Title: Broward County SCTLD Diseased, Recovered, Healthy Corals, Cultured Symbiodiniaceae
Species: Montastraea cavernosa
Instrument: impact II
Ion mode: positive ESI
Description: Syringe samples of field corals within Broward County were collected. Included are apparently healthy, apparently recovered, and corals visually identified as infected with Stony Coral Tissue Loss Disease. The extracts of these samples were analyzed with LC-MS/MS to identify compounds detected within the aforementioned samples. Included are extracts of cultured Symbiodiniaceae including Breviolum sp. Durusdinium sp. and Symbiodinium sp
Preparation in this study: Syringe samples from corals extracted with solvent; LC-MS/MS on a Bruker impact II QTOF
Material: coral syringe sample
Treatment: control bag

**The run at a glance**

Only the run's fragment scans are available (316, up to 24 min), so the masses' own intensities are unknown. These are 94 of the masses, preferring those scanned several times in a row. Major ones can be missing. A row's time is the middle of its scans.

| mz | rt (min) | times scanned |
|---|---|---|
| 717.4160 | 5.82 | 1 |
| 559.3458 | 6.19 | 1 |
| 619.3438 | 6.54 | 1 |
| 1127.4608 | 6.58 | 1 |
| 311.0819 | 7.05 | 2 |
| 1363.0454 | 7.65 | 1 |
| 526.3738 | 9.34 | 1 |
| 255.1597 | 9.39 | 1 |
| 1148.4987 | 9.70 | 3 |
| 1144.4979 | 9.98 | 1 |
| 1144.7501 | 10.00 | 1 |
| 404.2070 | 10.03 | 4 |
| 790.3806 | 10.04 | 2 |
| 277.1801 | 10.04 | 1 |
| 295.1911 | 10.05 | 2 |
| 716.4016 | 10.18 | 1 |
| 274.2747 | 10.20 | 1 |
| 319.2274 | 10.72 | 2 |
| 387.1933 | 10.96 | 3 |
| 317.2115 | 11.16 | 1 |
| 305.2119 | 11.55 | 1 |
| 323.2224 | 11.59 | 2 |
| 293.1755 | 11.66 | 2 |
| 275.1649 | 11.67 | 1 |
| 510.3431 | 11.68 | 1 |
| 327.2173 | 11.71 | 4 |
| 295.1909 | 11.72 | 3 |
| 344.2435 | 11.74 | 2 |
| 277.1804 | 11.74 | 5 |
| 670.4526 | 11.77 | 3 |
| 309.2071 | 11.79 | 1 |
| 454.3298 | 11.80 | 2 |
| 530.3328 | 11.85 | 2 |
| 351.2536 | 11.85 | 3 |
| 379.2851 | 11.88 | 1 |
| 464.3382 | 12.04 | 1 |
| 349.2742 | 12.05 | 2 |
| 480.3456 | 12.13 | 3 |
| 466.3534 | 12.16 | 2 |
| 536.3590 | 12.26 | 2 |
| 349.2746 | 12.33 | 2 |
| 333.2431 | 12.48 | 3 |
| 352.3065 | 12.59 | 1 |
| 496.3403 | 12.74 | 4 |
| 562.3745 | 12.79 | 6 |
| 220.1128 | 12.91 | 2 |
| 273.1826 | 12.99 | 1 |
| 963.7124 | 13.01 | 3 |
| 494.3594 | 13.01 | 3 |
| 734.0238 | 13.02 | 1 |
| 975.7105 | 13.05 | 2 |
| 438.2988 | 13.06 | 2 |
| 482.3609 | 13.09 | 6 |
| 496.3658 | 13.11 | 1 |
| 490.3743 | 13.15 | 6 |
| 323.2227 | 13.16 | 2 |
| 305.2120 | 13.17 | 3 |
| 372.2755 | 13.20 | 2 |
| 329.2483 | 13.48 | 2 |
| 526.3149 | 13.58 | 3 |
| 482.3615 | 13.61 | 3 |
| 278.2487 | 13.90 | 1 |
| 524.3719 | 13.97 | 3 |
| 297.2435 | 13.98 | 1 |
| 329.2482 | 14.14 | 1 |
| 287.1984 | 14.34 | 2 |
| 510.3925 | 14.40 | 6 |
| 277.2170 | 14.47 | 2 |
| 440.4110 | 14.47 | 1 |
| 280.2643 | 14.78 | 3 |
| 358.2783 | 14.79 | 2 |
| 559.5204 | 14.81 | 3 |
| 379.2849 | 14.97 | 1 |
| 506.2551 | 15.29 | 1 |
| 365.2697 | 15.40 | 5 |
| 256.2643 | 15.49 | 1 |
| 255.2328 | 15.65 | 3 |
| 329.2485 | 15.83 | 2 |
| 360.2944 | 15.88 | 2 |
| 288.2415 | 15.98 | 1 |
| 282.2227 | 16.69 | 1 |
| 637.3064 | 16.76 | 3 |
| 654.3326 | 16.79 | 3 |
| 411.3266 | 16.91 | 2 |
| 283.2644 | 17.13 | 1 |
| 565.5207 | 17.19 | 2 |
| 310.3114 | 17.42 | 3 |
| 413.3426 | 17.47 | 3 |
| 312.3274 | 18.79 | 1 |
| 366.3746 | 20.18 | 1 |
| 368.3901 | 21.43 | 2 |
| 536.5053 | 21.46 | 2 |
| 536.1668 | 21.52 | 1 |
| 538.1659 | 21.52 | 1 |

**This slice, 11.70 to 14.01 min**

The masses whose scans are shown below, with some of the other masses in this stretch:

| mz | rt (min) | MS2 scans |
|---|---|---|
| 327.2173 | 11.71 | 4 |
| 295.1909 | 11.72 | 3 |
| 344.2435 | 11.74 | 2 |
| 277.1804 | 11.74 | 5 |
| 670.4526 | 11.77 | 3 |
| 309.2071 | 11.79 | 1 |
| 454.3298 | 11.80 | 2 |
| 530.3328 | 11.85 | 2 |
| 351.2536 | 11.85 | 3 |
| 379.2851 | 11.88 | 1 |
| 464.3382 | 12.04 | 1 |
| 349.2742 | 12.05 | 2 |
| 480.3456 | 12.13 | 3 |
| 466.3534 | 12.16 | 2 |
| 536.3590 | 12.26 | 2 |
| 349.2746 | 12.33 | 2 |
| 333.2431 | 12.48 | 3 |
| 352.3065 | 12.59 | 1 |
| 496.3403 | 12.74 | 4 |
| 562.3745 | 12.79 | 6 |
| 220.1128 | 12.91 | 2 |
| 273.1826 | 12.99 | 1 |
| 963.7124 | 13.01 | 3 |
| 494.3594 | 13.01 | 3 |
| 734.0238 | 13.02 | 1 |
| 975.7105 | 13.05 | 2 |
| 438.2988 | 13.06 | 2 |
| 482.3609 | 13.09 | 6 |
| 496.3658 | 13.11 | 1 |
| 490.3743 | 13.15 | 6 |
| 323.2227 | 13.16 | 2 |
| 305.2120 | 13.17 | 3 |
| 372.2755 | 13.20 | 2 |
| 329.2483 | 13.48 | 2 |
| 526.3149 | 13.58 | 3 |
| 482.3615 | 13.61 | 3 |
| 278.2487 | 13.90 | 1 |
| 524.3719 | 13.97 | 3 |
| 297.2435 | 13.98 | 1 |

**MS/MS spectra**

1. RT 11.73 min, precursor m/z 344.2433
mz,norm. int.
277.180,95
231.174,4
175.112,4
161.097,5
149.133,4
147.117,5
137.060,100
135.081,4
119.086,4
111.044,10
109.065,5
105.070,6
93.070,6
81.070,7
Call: Likely formula C18H30O5 ([M+NH4]+, ion C18H34NO5+). (p = 0.94).
Peaks:
- 81.070 C6H9+
- 93.070 C7H9+
- 105.070 C8H9+
- 109.065 C7H9O+
- 111.044 C6H7O2+
- 119.086 C9H11+
- 135.081 C9H11O+
- 137.060 C8H9O2+
- 147.117 C11H15+
- 149.133 C11H17+ (C7H17NO5 lost)
- 161.097 C11H13O+
- 175.112 C12H15O+
- 231.174 C16H23O+
- 277.180 C17H25O3+
Chance of each structure for C18H30O5 [M+NH4]+:
- 11-(2-methoxy-3,4-dimethyl-5-oxofuran-2-yl)undecanoic acid, COC1(CCCCCCCCCCC(=O)O)OC(=O)C(C)=C1C 0.21
- COC(=O)CCCCCCCCCCC1(O)OC(=O)C(C)=C1C 0.05
- methyl 13-oxo-13-(2-oxooxolan-3-yl)tridecanoate, COC(=O)CCCCCCCCCCCC(=O)C1CCOC1=O 0.04
- other 0.70

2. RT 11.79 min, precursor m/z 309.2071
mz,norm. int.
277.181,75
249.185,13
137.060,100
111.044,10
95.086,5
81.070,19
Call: Elutes with scan 1, and the two masses fit one molecule, C18H30O5, as [M+NH4]+ there and [M+H-H2O]+ here. That would make the ion C18H29O4+.
Peaks:
- 81.070 C6H9+
- 95.086 C7H11+
- 111.044 C6H7O2+ (C12H22O2 lost)
- 137.060 C8H9O2+ (C10H20O2 lost)
- 249.185 C16H25O2+ (C2H4O2 lost)
- 277.181 C17H25O3+ (CH4O lost)

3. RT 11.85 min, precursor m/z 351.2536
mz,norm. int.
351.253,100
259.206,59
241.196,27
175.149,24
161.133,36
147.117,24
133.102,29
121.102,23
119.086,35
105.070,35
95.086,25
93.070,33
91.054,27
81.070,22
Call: The ion is C21H35O4+. (p = 1.00).
Peaks:
- 81.070 C6H9+
- 91.054 C7H7+
- 93.070 C7H9+
- 95.086 C7H11+
- 105.070 C8H9+
- 119.086 C9H11+
- 121.102 C9H13+
- 133.102 C10H13+
- 147.117 C11H15+
- 161.133 C12H17+ (C9H18O4 lost)
- 175.149 C13H19+ (C8H16O4 lost)
- 241.196 C18H25+
- 259.206 C18H27O+ (C3H8O3 lost)
- 351.253 precursor

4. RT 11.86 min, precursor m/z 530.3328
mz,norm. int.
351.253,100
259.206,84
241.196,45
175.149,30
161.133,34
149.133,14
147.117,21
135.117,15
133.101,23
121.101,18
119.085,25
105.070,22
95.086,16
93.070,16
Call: Likely formula C27H44O9 ([M+NH4]+, ion C27H48NO9+). (p = 0.94).
Peaks:
- 93.070 C7H9+
- 95.086 C7H11+
- 105.070 C8H9+
- 119.085 C9H11+
- 121.101 C9H13+
- 133.101 C10H13+
- 135.117 C10H15+
- 147.117 C11H15+
- 149.133 C11H17+
- 161.133 C12H17+
- 175.149 C13H19+
- 241.196 C18H25+
- 259.206 C18H27O+
- 351.253 C21H35O4+ (C6H13NO5 lost)

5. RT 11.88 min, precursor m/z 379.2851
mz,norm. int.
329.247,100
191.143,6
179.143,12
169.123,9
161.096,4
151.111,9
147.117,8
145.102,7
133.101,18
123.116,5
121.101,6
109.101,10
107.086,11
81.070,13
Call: Tentative composition C23H39O4+. (p = 0.83).
Peaks:
- 81.070 C6H9+
- 107.086 C8H11+
- 109.101 C8H13+
- 121.101 C9H13+
- 123.116 C9H15+
- 133.101 C10H13+
- 145.102 C11H13+
- 147.117 C11H15+
- 151.111 C10H15O+
- 169.123 C10H17O2+
- 179.143 C12H19O+
- 191.143 C13H19O+ (C10H20O3 lost)
- 329.247 C22H33O2+

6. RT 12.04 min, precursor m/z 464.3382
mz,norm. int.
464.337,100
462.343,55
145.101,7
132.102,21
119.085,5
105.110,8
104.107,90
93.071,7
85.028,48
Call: Tentative composition C27H46NO5+. (p = 0.66).
Peaks:
- 85.028 C4H5O2+
- 93.071 C7H9+
- 104.107 C5H14NO+
- 119.085 C9H11+
- 132.102 C6H14NO2+
- 145.101 C11H13+
- 464.337 precursor

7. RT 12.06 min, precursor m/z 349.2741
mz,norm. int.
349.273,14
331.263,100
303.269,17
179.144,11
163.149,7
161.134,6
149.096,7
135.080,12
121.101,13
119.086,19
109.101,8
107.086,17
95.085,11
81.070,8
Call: Likely formula C22H36O3 ([M+H]+, ion C22H37O3+). (p = 0.72).
Peaks:
- 81.070 C6H9+
- 95.085 C7H11+
- 107.086 C8H11+
- 109.101 C8H13+
- 119.086 C9H11+
- 121.101 C9H13+
- 135.080 C9H11O+
- 149.096 C10H13O+
- 163.149 C12H19+ (C10H18O3 lost)
- 179.144 C12H19O+ (C10H18O2 lost)
- 303.269 C21H35O+ (CH2O2 lost)
- 331.263 C22H35O2+ (H2O lost)
- 349.273 precursor
Chance of each structure for C22H36O3 [M+H]+:
- 12,15-Epoxy-13,14-dimethyleicosa-10,12,14-trienoic acid, CCCCCc1oc(C=CCCCCCCCCC(=O)O)c(C)c1C 0.26
- 10-(4-octylfuran-3-yl)dec-8-enoic acid, CCCCCCCCc1cocc1CC=CCCCCCCC(=O)O 0.06
- CCCCC(C)CC1(CC)C=C(CC)C2(C=C(CC(C)C)C(=O)O2)O1 0.05
- other 0.63

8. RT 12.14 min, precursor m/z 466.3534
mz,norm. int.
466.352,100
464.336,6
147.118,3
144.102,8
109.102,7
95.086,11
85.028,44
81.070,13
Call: [M+H]+ of CAR 20:3;O, C27H47NO5 (rule-based lipid annotation).
Peaks:
- 81.070 C6H9+
- 85.028 C4H5O2+
- 95.086 C7H11+
- 109.102 C8H13+
- 144.102 C7H14NO2+
- 147.118 C11H15+
- 466.352 precursor

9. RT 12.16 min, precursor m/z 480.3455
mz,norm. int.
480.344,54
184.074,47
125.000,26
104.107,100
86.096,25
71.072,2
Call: The ion is C24H51NO6P+. (p = 1.00). Class: Glycerophospholipids.
Peaks:
- 86.096 C5H12N+
- 104.107 C5H14NO+
- 125.000 C2H6O4P+
- 184.074 C5H15NO4P+
- 480.344 precursor

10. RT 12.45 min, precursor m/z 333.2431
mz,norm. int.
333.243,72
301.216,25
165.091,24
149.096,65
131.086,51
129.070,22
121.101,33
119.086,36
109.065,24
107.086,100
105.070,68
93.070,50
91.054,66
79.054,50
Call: The ion is C21H33O3+. (p = 0.99).
Peaks:
- 79.054 C6H7+
- 91.054 C7H7+
- 93.070 C7H9+
- 105.070 C8H9+
- 107.086 C8H11+
- 109.065 C7H9O+
- 119.086 C9H11+
- 121.101 C9H13+
- 129.070 C10H9+
- 131.086 C10H11+
- 149.096 C10H13O+ (C11H20O2 lost)
- 165.091 C10H13O2+ (C11H20O lost)
- 301.216 C20H29O2+ (CH4O lost)
- 333.243 precursor

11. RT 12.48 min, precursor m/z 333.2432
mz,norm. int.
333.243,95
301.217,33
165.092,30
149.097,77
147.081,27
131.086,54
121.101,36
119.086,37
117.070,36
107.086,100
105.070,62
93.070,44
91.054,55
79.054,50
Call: The ion is C21H33O3+. (p = 0.99).
Peaks:
- 79.054 C6H7+
- 91.054 C7H7+
- 93.070 C7H9+
- 105.070 C8H9+
- 107.086 C8H11+
- 117.070 C9H9+
- 119.086 C9H11+
- 121.101 C9H13+
- 131.086 C10H11+
- 147.081 C10H11O+ (C11H22O2 lost)
- 149.097 C10H13O+ (C11H20O2 lost)
- 165.092 C10H13O2+ (C11H20O lost)
- 301.217 C20H29O2+ (CH4O lost)
- 333.243 precursor

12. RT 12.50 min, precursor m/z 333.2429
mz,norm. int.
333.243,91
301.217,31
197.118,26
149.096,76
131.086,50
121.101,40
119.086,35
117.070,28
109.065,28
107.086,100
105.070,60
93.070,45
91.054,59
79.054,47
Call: The ion is C21H33O3+. (p = 0.99).
Peaks:
- 79.054 C6H7+
- 91.054 C7H7+
- 93.070 C7H9+
- 105.070 C8H9+
- 107.086 C8H11+
- 109.065 C7H9O+
- 117.070 C9H9+
- 119.086 C9H11+
- 121.101 C9H13+
- 131.086 C10H11+
- 149.096 C10H13O+ (C11H20O2 lost)
- 197.118 C11H17O3+ (C10H16 lost)
- 301.217 C20H29O2+ (CH4O lost)
- 333.243 precursor

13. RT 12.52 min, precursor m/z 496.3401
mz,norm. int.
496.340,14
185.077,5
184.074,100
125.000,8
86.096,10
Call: The ion is C24H51NO7P+. (p = 0.95). Class: Glycerophospholipids.
Peaks:
- 86.096 C5H12N+
- 125.000 C2H6O4P+
- 184.074 C5H15NO4P+
- 496.340 precursor

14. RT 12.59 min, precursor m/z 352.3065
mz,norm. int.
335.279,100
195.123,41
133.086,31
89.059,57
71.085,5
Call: Likely formula C18H38O5 ([M+NH4]+, ion C18H42NO5+). (p = 0.99). Class: Organooxygen compounds.
Peaks:
- 71.085 C5H11+
- 195.123 C8H19O5+ (C10H23N lost)
- 335.279 C18H39O5+ (NH3 lost)
Chance of each structure for C18H38O5 [M+NH4]+:
- 2-[2-[2-(2-decoxyethoxy)ethoxy]ethoxy]ethanol, CCCCCCCCCCOCCOCCOCCOCCO 0.23
- 2-[2-[2-[2-(8-methylnonoxy)ethoxy]ethoxy]ethoxy]ethanol, CC(C)CCCCCCCOCCOCCOCCOCCO 0.06
- 2-[2-[2-[2-(3-methylnonoxy)ethoxy]ethoxy]ethoxy]ethanol, CCCCCCC(C)CCOCCOCCOCCOCCO 0.03
- other 0.68

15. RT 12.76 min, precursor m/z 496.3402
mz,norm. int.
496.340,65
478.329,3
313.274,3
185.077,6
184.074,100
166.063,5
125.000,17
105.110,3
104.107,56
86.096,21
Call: Level 3: LPC 16:0 | C24H50NO7P | [M+H]+.
Peaks:
- 86.096 C5H12N+
- 104.107 C5H14NO+
- 125.000 C2H6O4P+
- 166.063 C5H13NO3P+
- 184.074 C5H15NO4P+
- 496.340 precursor

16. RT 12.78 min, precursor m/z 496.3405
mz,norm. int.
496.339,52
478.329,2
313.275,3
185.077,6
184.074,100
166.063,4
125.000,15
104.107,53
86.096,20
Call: Lipid: LPC 16:0 (C24H50NO7P, [M+H]+).
Peaks:
- 86.096 C5H12N+
- 104.107 C5H14NO+
- 125.000 C2H6O4P+
- 184.074 C5H15NO4P+
- 496.339 precursor

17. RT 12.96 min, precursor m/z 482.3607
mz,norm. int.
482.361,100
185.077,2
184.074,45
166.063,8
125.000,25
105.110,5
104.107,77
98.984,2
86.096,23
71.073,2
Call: Lipid LPC O-16:0 (C24H52NO6P, [M+H]+), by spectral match. The spectrum gives chain length, not branching or attachment site. Class: ether lysophosphatidylcholine.
Peaks:
- 86.096 C5H12N+
- 98.984 H4O4P+
- 104.107 C5H14NO+
- 125.000 C2H6O4P+
- 166.063 C5H13NO3P+
- 184.074 C5H15NO4P+
- 482.361 precursor

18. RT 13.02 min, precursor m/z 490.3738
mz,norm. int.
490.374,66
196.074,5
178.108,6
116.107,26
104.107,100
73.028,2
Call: The ion is C26H52NO7+. (p = 1.00).
Peaks:
- 104.107 C5H14NO+
- 116.107 C6H14NO+
- 178.108 C7H16NO4+
- 490.374 precursor
Chance of each structure for C26H51NO7 [M+H]+:
- LDGCC 16:0, CCCCCCCCCCCCCCCC(=O)OCC(O)COC(OCC[N+](C)(C)C)C(=O)[O-] 0.24
- other 0.76

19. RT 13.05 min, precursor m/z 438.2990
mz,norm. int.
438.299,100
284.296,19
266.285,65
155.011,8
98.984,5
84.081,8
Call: Lipid LPE O-16:1 (C21H44NO6P, [M+H]+), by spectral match. The chain is known only by its carbons and double bonds. Belongs to ether lysophosphatidylethanolamine.
Peaks:
- 84.081 C5H10N+
- 98.984 H4O4P+
- 155.011 C3H8O5P+
- 266.285 C18H36N+ (C3H9O6P lost)
- 284.296 C18H38NO+ (C3H7O5P lost)
- 438.299 precursor

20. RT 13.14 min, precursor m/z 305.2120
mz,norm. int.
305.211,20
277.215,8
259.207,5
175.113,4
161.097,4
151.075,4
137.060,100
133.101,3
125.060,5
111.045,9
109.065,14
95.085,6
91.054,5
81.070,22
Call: The ion is C19H29O3+. (p = 0.98).
Peaks:
- 81.070 C6H9+
- 91.054 C7H7+
- 95.085 C7H11+
- 109.065 C7H9O+ (C12H20O2 lost)
- 111.045 C6H7O2+ (C13H22O lost)
- 125.060 C7H9O2+ (C12H20O lost)
- 137.060 C8H9O2+ (C11H20O lost)
- 175.113 C12H15O+ (C7H14O2 lost)
- 259.207 C18H27O+ (CH2O2 lost)
- 277.215 C18H29O2+ (CO lost)
- 305.211 precursor

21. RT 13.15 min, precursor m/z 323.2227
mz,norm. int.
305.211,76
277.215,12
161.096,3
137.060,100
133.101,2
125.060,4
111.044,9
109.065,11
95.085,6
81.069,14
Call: Likely formula C19H30O4 ([M+H]+, ion C19H31O4+). (p = 0.72).
Peaks:
- 81.069 C6H9+
- 95.085 C7H11+
- 109.065 C7H9O+
- 111.044 C6H7O2+
- 125.060 C7H9O2+ (C12H22O2 lost)
- 137.060 C8H9O2+ (C11H22O2 lost)
- 277.215 C18H29O2+ (CH2O2 lost)
- 305.211 C19H29O3+ (H2O lost)

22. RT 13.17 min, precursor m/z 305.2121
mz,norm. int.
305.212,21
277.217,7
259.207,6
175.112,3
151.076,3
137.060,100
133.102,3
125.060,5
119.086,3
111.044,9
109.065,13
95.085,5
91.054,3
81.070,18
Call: Appears at about the same time as scan 21, and together they fit one molecule, C19H30O4, as [M+H]+ there and [M+H-H2O]+ here. That would make the ion C19H29O3+.
Peaks:
- 81.070 C6H9+
- 95.085 C7H11+
- 109.065 C7H9O+ (C12H20O2 lost)
- 111.044 C6H7O2+ (C13H22O lost)
- 125.060 C7H9O2+ (C12H20O lost)
- 137.060 C8H9O2+ (C11H20O lost)
- 259.207 C18H27O+ (CH2O2 lost)
- 277.217 C18H29O2+ (CO lost)
- 305.212 precursor

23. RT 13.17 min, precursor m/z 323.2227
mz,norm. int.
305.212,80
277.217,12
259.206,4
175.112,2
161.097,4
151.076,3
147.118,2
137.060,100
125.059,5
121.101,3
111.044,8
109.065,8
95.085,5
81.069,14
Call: Likely formula C19H30O4 ([M+H]+, ion C19H31O4+). (p = 0.74).
Peaks:
- 81.069 C6H9+
- 95.085 C7H11+
- 109.065 C7H9O+
- 111.044 C6H7O2+
- 125.059 C7H9O2+ (C12H22O2 lost)
- 137.060 C8H9O2+ (C11H22O2 lost)
- 259.206 C18H27O+ (CH2O2 + H2O lost)
- 277.217 C18H29O2+ (CH2O2 lost)
- 305.212 C19H29O3+ (H2O lost)

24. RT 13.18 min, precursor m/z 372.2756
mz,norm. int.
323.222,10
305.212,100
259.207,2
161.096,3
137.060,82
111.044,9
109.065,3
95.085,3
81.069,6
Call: The ion is C20H38NO5+. (p = 0.99).
Peaks:
- 81.069 C6H9+
- 111.044 C6H7O2+
- 137.060 C8H9O2+
- 305.212 C19H29O3+
- 323.222 C19H31O4+

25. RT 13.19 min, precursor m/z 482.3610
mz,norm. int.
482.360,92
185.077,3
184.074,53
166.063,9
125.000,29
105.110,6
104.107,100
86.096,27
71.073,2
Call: [M+H]+ of LPC O-16:0, C24H52NO6P; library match, given at the level the spectrum supports. The spectrum gives chain length, not branching or attachment site. (ether lysophosphatidylcholine).
Peaks:
- 86.096 C5H12N+
- 104.107 C5H14NO+
- 125.000 C2H6O4P+
- 166.063 C5H13NO3P+
- 184.074 C5H15NO4P+
- 482.360 precursor

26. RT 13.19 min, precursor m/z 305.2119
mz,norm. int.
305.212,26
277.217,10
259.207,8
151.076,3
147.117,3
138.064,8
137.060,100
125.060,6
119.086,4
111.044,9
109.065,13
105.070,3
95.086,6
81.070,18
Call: Elutes with scan 21, and together they fit one molecule, C19H30O4, as [M+H]+ there and [M+H-H2O]+ here. That would make the ion C19H29O3+.
Peaks:
- 81.070 C6H9+
- 95.086 C7H11+
- 109.065 C7H9O+ (C12H20O2 lost)
- 111.044 C6H7O2+ (C13H22O lost)
- 125.060 C7H9O2+ (C12H20O lost)
- 137.060 C8H9O2+ (C11H20O lost)
- 259.207 C18H27O+ (CH2O2 lost)
- 277.217 C18H29O2+ (CO lost)
- 305.212 precursor

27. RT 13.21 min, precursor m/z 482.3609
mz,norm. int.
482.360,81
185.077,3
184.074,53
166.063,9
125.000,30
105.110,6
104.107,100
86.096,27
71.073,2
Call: C24H52NO6P, seen as [M+H]+: LPC O-16:0. Compound class: ether lysophosphatidylcholine.
Peaks:
- 86.096 C5H12N+
- 104.107 C5H14NO+
- 125.000 C2H6O4P+
- 166.063 C5H13NO3P+
- 184.074 C5H15NO4P+
- 482.360 precursor

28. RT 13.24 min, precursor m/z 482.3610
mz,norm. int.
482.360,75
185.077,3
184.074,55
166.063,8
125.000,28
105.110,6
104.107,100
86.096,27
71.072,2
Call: LPC O-16:0, C24H52NO6P, [M+H]+ (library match). Class: ether lysophosphatidylcholine.
Peaks:
- 86.096 C5H12N+
- 104.107 C5H14NO+
- 125.000 C2H6O4P+
- 166.063 C5H13NO3P+
- 184.074 C5H15NO4P+
- 482.360 precursor

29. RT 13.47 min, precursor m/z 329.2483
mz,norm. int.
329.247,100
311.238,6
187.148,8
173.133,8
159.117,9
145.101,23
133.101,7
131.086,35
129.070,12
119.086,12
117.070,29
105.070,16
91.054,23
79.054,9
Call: The ion is C22H33O2+. (p = 1.00).
Peaks:
- 79.054 C6H7+
- 91.054 C7H7+
- 105.070 C8H9+
- 117.070 C9H9+
- 119.086 C9H11+
- 129.070 C10H9+
- 131.086 C10H11+ (C12H22O2 lost)
- 133.101 C10H13+ (C12H20O2 lost)
- 145.101 C11H13+ (C11H20O2 lost)
- 159.117 C12H15+ (C10H18O2 lost)
- 173.133 C13H17+ (C9H16O2 lost)
- 187.148 C14H19+ (C8H14O2 lost)
- 311.238 C22H31O+ (H2O lost)
- 329.247 precursor

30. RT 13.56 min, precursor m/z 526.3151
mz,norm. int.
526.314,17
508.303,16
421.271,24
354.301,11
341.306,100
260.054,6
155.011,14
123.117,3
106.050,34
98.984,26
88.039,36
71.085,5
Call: [M+H]+ of C24H48NO9P. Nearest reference: LPS 18:0; the fit is partial. Belongs to lysophosphatidylserine.
Peaks:
- 98.984 H4O4P+
- 106.050 C3H8NO3+
- 123.117 C9H15+
- 155.011 C3H8O5P+
- 341.306 C21H41O3+ (C3H8NO6P lost)
- 354.301 C21H40NO3+ (C3H9O6P lost)
- 421.271 C21H42O6P+ (C3H7NO3 lost)
- 526.314 precursor

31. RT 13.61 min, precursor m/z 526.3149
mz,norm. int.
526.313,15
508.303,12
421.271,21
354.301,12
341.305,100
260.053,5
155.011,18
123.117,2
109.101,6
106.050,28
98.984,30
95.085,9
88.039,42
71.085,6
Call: C24H48NO9P, [M+H]+: LPS 18:0 or an isomer (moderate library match). The spectrum gives chain length, not branching or attachment site. Compound class: lysophosphatidylserine.
Peaks:
- 95.085 C7H11+
- 98.984 H4O4P+
- 106.050 C3H8NO3+
- 109.101 C8H13+
- 123.117 C9H15+
- 155.011 C3H8O5P+
- 341.305 C21H41O3+ (C3H8NO6P lost)
- 354.301 C21H40NO3+ (C3H9O6P lost)
- 421.271 C21H42O6P+ (C3H7NO3 lost)
- 526.313 precursor

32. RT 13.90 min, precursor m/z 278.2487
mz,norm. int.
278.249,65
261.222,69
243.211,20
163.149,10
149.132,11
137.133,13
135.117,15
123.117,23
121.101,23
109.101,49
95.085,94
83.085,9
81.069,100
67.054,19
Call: The ion is C18H32NO+. (p = 0.96).
Peaks:
- 67.054 C5H7+
- 81.069 C6H9+ (C12H23NO lost)
- 83.085 C6H11+ (C12H21NO lost)
- 95.085 C7H11+ (C11H21NO lost)
- 109.101 C8H13+ (C10H19NO lost)
- 121.101 C9H13+ (C9H19NO lost)
- 123.117 C9H15+ (C9H17NO lost)
- 135.117 C10H15+ (C8H17NO lost)
- 137.133 C10H17+ (C8H15NO lost)
- 149.132 C11H17+ (C7H15NO lost)
- 163.149 C12H19+ (C6H13NO lost)
- 243.211 C18H27+ (H2O + NH3 lost)
- 261.222 C18H29O+ (NH3 lost)
- 278.249 precursor

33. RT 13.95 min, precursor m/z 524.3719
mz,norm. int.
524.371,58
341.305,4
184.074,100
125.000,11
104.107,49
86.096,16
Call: Lipid: LPC 18:0 (C26H54NO7P, [M+H]+). The spectrum gives chain length, not branching or attachment site.
Peaks:
- 86.096 C5H12N+
- 104.107 C5H14NO+
- 125.000 C2H6O4P+
- 184.074 C5H15NO4P+
- 524.371 precursor

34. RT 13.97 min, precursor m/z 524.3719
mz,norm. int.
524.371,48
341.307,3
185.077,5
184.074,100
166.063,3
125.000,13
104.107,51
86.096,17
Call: Fragments are those of a lysophosphatidylcholine. Mass fits LPC 18:0, C26H54NO7P, as [M+H]+.
Peaks:
- 86.096 C5H12N+
- 104.107 C5H14NO+
- 125.000 C2H6O4P+
- 184.074 C5H15NO4P+
- 524.371 precursor

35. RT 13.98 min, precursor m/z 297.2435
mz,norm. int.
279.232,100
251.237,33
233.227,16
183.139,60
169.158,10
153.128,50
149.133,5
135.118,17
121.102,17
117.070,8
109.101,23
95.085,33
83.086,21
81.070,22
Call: The ion is C18H33O3+. (p = 1.00).
Peaks:
- 81.070 C6H9+
- 83.086 C6H11+
- 95.085 C7H11+
- 109.101 C8H13+ (C10H20O3 lost)
- 117.070 C9H9+
- 121.102 C9H13+ (C9H20O3 lost)
- 135.118 C10H15+ (C8H18O3 lost)
- 149.133 C11H17+ (C7H16O3 lost)
- 153.128 C10H17O+ (C8H16O2 lost)
- 169.158 C11H21O+ (C7H12O2 lost)
- 183.139 C11H19O2+ (C7H14O lost)
- 233.227 C17H29+ (CH2O2 + H2O lost)
- 251.237 C17H31O+ (CH2O2 lost)
- 279.232 C18H31O2+ (H2O lost)

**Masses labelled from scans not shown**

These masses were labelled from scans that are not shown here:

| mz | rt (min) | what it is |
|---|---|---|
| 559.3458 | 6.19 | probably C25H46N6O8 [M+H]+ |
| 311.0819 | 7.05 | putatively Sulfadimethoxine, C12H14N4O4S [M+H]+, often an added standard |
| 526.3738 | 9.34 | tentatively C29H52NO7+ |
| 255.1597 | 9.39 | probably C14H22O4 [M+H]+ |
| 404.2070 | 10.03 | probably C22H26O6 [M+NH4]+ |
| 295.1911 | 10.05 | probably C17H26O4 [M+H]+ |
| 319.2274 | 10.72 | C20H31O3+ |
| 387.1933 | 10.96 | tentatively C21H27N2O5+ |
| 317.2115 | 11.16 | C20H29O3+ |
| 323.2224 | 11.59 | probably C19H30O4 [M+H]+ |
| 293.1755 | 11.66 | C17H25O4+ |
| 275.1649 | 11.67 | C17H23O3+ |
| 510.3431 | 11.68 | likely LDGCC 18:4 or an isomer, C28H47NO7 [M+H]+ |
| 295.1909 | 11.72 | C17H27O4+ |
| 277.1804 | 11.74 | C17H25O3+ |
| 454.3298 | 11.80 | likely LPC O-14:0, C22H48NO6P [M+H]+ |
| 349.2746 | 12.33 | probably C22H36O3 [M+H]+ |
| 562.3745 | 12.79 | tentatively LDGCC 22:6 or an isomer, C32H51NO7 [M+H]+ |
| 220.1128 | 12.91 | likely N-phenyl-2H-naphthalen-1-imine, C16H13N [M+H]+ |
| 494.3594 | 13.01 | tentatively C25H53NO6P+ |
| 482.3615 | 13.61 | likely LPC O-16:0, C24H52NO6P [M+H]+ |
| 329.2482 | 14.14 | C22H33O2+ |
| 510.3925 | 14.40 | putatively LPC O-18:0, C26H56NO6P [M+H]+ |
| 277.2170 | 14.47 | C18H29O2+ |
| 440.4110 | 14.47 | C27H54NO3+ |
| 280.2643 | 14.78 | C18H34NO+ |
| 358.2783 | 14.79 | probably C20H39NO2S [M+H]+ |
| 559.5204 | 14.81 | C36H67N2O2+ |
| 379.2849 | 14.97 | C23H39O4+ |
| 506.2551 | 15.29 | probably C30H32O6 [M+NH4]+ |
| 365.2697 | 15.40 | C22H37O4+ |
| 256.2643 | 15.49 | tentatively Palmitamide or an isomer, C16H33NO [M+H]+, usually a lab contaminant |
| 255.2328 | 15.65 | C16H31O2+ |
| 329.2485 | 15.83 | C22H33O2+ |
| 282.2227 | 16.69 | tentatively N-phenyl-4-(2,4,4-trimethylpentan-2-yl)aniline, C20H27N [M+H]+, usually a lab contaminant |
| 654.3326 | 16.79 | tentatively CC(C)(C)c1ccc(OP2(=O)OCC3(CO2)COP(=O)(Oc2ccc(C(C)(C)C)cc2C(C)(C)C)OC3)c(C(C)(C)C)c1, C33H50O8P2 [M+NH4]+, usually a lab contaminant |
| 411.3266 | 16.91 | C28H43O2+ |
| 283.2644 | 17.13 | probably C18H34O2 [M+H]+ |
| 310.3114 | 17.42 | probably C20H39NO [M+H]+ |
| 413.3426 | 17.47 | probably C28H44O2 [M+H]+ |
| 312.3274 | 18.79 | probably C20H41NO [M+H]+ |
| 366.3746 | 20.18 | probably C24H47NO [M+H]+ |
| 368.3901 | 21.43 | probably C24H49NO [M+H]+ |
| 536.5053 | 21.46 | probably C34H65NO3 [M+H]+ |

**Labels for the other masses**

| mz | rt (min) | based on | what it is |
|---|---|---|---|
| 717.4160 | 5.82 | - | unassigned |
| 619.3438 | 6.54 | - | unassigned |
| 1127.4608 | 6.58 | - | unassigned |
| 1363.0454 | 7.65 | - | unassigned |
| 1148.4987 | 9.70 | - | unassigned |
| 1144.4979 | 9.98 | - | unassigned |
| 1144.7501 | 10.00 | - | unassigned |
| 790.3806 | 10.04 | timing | probably [2M+NH4]+ of the molecule that gives 404.2070 (C22H26O6) |
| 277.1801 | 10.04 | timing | probably [M+H-H2O]+ of the molecule that gives 295.1911 (C17H26O4) |
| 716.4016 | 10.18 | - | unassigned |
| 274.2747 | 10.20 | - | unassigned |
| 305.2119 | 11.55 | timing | probably [M+H-H2O]+ of the molecule that gives 323.2224 (C19H30O4) |
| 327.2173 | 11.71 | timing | probably [M+H]+ of the molecule that gives 344.2435 (C18H30O5) |
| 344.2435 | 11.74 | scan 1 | probably C18H30O5 [M+NH4]+ |
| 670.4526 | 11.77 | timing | probably [2M+NH4]+ of the molecule that gives 344.2435 (C18H30O5) |
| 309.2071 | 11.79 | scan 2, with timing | probably [M+H-H2O]+ of the molecule that gives 344.2435 (C18H30O5) |
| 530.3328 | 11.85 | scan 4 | probably C27H44O9 [M+NH4]+ |
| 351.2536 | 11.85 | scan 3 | C21H35O4+ |
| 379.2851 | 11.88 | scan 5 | tentatively C23H39O4+ |
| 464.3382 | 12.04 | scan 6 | tentatively C27H46NO5+ |
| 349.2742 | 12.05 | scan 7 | probably C22H36O3 [M+H]+ |
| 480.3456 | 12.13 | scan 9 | C24H51NO6P+ |
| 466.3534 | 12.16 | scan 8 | CAR 20:3;O, C27H47NO5 [M+H]+ |
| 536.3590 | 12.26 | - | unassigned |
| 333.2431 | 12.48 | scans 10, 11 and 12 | C21H33O3+ |
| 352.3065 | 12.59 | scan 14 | probably C18H38O5 [M+NH4]+ |
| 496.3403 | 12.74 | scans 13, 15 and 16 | LPC 16:0, C24H50NO7P [M+H]+ |
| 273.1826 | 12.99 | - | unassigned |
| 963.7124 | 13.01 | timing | probably [2M+H]+ of the molecule that gives 482.3609 (putatively LPC O-16:0) |
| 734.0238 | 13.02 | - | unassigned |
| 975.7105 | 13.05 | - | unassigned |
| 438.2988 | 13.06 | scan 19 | putatively LPE O-16:1, C21H44NO6P [M+H]+ |
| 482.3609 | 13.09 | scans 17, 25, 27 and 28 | putatively LPC O-16:0, C24H52NO6P [M+H]+ |
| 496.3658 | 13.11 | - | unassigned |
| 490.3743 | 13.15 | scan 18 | C26H52NO7+ |
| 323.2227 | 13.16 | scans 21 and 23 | probably C19H30O4 [M+H]+ |
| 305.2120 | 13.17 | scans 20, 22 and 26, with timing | probably [M+H-H2O]+ of the molecule that gives 323.2227 (C19H30O4) |
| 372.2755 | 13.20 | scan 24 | C20H38NO5+ |
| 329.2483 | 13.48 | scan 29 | C22H33O2+ |
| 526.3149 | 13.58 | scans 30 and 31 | tentatively LPS 18:0 or an isomer, C24H48NO9P [M+H]+ |
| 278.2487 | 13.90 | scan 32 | C18H32NO+ |
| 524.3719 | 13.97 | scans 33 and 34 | LPC 18:0, C26H54NO7P [M+H]+ |
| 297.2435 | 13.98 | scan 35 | C18H33O3+ |
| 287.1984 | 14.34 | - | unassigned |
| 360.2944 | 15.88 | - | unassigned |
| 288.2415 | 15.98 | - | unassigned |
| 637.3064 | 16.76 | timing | probably [M+H]+ of the molecule that gives 654.3326 (C33H50O8P2), usually a lab contaminant |
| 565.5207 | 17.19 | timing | probably [2M+H]+ of the molecule that gives 283.2644 (C18H34O2) |
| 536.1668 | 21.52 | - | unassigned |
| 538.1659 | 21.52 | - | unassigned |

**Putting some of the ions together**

- At 10.03 min, 2 masses probably come from one molecule, C22H26O6: 404.2070 [M+NH4]+ and 790.3806 [2M+NH4]+.
- At 10.05 min, 2 masses probably come from one molecule, C17H26O4: 295.1911 [M+H]+ and 277.1801 [M+H-H2O]+.
- At 11.59 min, 2 masses probably come from one molecule, C19H30O4: 323.2224 [M+H]+ and 305.2119 [M+H-H2O]+.
- At 11.74 min, 4 masses probably come from one molecule, C18H30O5: 344.2435 [M+NH4]+, 327.2173 [M+H]+, 309.2071 [M+H-H2O]+ and 670.4526 [2M+NH4]+.
- At 13.09 min, 2 masses probably come from one molecule, putatively LPC O-16:0 (C24H52NO6P): 482.3609 [M+H]+ and 963.7124 [2M+H]+.
- At 13.16 min, 2 masses probably come from one molecule, C19H30O4: 323.2227 [M+H]+ and 305.2120 [M+H-H2O]+.
- At 16.79 min, 2 masses probably come from one molecule, tentatively CC(C)(C)c1ccc(OP2(=O)OCC3(CO2)COP(=O)(Oc2ccc(C(C)(C)C)cc2C(C)(C)C)OC3)c(C(C)(C)C)c1 (C33H50O8P2), usually a lab contaminant: 654.3326 [M+NH4]+ and 637.3064 [M+H]+.
- At 17.13 min, 2 masses probably come from one molecule, C18H34O2: 283.2644 [M+H]+ and 565.5207 [2M+H]+.